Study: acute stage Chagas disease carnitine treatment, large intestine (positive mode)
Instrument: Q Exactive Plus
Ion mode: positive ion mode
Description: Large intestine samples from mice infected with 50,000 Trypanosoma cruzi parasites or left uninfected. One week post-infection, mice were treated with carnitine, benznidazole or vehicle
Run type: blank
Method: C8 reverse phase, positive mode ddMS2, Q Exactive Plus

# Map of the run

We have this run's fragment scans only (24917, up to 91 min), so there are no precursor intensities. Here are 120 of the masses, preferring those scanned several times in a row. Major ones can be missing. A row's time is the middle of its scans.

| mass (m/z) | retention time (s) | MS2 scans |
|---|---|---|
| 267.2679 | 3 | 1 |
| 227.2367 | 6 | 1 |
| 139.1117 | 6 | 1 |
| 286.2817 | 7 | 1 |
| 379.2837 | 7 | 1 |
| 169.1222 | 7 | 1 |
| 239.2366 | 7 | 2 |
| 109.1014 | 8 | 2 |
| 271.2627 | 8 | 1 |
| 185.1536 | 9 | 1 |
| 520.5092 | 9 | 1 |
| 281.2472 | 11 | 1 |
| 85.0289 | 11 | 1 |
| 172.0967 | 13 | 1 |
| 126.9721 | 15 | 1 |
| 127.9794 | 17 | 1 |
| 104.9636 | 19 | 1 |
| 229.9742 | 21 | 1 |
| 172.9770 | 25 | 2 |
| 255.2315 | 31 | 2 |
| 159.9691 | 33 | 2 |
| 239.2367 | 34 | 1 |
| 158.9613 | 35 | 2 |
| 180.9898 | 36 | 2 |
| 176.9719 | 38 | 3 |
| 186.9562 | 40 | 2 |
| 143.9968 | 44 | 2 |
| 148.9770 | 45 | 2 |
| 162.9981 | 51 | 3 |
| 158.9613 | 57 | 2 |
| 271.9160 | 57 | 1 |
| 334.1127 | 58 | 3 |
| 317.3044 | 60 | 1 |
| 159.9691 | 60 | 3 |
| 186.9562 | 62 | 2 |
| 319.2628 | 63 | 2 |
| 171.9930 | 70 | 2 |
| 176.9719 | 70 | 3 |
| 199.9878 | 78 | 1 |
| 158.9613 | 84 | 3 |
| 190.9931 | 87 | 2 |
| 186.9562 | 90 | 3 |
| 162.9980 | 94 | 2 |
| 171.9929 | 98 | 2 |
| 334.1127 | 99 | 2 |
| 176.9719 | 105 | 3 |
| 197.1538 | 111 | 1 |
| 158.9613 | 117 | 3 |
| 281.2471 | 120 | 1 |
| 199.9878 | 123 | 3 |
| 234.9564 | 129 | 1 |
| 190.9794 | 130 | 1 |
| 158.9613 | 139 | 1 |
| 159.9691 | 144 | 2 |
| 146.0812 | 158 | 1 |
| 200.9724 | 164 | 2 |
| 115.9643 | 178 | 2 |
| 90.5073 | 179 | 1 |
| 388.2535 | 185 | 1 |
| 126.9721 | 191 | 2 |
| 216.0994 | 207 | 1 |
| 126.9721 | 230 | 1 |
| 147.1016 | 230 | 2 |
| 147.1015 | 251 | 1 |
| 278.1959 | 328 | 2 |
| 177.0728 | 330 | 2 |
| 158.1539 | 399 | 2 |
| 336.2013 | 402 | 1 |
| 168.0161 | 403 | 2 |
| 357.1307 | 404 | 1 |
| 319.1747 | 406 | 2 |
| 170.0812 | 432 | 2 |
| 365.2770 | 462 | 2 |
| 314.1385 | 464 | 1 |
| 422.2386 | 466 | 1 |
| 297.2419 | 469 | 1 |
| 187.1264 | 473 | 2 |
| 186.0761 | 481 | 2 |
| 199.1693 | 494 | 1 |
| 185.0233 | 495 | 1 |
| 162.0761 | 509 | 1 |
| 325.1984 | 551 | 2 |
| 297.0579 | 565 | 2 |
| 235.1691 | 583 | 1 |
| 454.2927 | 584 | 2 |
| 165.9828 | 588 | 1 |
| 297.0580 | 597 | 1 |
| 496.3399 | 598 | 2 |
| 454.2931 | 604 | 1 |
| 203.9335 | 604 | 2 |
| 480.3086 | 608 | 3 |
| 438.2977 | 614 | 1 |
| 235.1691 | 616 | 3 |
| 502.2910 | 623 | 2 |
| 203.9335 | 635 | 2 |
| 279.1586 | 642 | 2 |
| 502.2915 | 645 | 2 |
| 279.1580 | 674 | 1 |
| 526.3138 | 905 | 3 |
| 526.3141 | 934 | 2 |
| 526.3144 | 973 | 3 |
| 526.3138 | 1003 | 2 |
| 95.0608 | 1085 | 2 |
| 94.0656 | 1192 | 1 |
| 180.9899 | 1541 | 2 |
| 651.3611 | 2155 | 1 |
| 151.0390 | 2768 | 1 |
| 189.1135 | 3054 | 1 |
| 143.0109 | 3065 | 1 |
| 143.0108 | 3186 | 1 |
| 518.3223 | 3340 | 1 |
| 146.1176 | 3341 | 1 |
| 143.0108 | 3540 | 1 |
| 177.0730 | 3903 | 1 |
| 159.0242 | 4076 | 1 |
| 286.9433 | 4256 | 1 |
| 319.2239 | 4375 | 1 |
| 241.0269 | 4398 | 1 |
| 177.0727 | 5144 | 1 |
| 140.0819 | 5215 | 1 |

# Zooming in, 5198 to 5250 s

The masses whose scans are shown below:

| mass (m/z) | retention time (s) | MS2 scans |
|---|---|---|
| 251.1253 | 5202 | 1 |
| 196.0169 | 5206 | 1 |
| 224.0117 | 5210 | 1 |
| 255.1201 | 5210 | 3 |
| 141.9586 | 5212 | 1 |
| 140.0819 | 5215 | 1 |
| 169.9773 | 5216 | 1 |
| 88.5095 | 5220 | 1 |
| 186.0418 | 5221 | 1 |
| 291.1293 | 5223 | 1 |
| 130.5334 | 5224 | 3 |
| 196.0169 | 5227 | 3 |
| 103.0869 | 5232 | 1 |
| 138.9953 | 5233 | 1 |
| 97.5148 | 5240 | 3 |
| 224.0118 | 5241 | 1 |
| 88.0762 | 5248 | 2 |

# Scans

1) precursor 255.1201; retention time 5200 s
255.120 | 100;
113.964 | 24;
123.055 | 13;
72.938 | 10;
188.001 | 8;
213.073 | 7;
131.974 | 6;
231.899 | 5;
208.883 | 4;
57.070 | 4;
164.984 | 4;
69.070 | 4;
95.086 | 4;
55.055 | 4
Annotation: Neutral losses: C3H6 to 213.073. By mass alone: 123.055 C6H7N2O+, 95.086 C7H11+, 69.070 C5H9+, 57.070 C4H9+. No confident formula. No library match.

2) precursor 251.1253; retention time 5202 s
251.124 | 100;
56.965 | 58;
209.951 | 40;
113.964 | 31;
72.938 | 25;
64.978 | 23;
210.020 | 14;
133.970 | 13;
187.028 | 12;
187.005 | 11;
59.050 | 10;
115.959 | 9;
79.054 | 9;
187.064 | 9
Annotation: Ion formula probably C12H20NaO4+. This spectrum alone may not be enough to confirm it. Some main peaks are unassigned, so the spectrum may be mixed.

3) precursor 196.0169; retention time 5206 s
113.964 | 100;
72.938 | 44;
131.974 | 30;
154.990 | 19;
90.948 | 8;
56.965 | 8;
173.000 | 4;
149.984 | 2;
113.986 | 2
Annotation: Reads as inorganic or metal-containing ion. Estimated probability 0.80.

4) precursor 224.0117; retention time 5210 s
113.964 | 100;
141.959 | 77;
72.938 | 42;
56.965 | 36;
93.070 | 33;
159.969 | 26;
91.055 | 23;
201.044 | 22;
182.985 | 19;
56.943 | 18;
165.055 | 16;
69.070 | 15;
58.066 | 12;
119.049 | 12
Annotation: Probably not a sample metabolite as such: iron adduct ion, FeC7H10N3O2+. Estimated probability 0.94.

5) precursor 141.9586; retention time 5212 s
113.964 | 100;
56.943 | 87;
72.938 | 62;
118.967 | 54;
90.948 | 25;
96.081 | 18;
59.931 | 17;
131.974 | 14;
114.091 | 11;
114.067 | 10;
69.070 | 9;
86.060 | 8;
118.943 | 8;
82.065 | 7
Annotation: Reads as inorganic or metal-containing ion. Estimated probability 0.80.

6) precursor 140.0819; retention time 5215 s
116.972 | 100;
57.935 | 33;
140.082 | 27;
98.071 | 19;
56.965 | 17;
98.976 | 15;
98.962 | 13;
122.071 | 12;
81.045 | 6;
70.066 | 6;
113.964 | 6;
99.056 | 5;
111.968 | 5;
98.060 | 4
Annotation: Likely formula C6H9N3O ([M+H]+, ion C6H10N3O+). Some main peaks are unassigned, so the spectrum may be mixed.

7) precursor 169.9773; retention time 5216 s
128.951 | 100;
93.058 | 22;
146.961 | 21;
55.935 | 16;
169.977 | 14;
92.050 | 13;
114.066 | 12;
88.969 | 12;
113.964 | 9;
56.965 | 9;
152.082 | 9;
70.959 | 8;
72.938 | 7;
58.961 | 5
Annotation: Probably not a sample metabolite as such: iron adduct ion, FeC4H6N2O2+. Estimated probability 0.97.

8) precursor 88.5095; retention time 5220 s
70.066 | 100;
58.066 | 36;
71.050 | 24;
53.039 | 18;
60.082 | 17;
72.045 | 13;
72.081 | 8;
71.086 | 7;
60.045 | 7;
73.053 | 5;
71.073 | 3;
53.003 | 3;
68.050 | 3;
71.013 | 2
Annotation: No confident formula. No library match.

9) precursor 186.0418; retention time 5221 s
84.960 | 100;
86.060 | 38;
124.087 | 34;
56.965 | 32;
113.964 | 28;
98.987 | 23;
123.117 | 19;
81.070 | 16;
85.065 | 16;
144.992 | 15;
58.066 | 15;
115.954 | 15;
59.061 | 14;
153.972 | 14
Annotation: By mass alone: 81.070 C6H9+, 59.061 C2H7N2+, 58.066 C3H8N+. No confident formula. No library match.

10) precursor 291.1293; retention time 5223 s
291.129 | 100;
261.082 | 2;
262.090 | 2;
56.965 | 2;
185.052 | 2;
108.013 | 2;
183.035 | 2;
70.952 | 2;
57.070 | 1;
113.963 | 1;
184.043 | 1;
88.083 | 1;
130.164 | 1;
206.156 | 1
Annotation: Composition C20H20P+; not identified further.

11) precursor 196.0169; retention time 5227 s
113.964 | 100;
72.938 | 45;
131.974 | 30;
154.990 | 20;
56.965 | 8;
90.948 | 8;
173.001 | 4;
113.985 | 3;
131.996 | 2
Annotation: Reads as inorganic or metal-containing ion. Estimated probability 0.80.

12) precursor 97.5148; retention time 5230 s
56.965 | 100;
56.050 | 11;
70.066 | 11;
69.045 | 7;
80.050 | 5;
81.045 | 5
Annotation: No confident formula. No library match.

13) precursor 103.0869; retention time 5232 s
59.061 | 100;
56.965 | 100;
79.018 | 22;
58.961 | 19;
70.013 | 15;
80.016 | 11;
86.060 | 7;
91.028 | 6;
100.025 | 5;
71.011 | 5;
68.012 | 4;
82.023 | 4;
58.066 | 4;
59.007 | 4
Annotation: By mass alone: 86.060 C4H8NO+. No confident formula. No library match.

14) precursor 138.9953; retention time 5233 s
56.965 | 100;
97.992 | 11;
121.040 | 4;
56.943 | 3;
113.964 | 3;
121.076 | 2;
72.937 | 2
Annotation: Reads as inorganic or metal-containing ion. Estimated probability 0.80.

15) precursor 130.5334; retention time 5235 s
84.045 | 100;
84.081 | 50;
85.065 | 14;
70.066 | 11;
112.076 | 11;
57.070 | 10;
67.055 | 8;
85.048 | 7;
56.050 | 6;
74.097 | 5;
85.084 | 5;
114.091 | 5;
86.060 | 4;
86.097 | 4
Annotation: No confident formula. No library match.

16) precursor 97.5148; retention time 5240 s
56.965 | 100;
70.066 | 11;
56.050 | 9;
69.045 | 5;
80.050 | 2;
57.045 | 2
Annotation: No confident formula. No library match.

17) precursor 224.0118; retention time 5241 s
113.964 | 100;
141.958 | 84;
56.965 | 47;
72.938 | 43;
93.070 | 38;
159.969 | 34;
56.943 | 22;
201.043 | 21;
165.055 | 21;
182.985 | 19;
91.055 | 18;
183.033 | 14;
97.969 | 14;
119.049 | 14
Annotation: Probably not a sample metabolite as such: iron adduct ion, FeC7H10N3O2+. Estimated probability 0.94.

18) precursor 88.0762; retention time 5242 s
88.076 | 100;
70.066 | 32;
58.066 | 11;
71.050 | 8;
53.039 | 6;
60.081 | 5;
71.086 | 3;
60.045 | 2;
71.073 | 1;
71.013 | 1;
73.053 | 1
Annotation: Likely formula C4H9NO ([M+H]+, ion C4H10NO+). Estimated probability 0.82.
Ranked candidates for C4H9NO [M+H]+:
2-methylazetidin-2-ol, CC1(O)CCN1 7%
3-aminobut-3-en-2-ol, C=C(N)C(C)O 5%
1-imino-2-methylpropan-2-ol, CC(C)(O)C=N 3%
none of these 85%
Peaks:
88.076 = precursor
71.050 = C4H7O+
70.066 = C4H8N+
60.081 = C3H10N+
60.045 = C2H6NO+
58.066 = C3H8N+
53.039 = C4H5+

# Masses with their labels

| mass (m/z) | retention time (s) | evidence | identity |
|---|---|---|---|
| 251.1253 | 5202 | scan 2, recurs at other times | tentatively C12H20NaO4+ (the spectrum may be mixed) (perhaps background, or a peak's tail) |
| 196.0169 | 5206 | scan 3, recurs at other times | probably an inorganic or metal-containing ion (perhaps background, or a peak's tail) |
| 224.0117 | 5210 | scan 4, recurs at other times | probably an iron adduct ion (perhaps background, or a peak's tail) |
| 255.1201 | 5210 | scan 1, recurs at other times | unknown (perhaps background, or a peak's tail) |
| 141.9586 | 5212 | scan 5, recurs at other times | probably an inorganic or metal-containing ion (perhaps background, or a peak's tail) |
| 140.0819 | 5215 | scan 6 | probably C6H9N3O [M+H]+ (the spectrum may be mixed) |
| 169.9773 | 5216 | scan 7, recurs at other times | probably an iron adduct ion (perhaps background, or a peak's tail) |
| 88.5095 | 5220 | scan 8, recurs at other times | unknown (perhaps background, or a peak's tail) |
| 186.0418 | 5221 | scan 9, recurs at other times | unknown (perhaps background, or a peak's tail) |
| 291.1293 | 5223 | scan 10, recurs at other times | probably C20H20P+ (perhaps background, or a peak's tail) |
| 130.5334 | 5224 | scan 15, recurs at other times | unknown (perhaps background, or a peak's tail) |
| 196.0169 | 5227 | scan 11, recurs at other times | probably an inorganic or metal-containing ion (perhaps background, or a peak's tail) |
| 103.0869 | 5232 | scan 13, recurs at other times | unknown (perhaps background, or a peak's tail) |
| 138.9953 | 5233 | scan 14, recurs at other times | probably an inorganic or metal-containing ion (perhaps background, or a peak's tail) |
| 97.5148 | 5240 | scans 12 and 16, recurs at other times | unknown (perhaps background, or a peak's tail) |
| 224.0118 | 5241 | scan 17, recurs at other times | probably an iron adduct ion (perhaps background, or a peak's tail) |
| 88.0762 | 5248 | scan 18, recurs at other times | probably C4H9NO [M+H]+ (perhaps background, or a peak's tail) |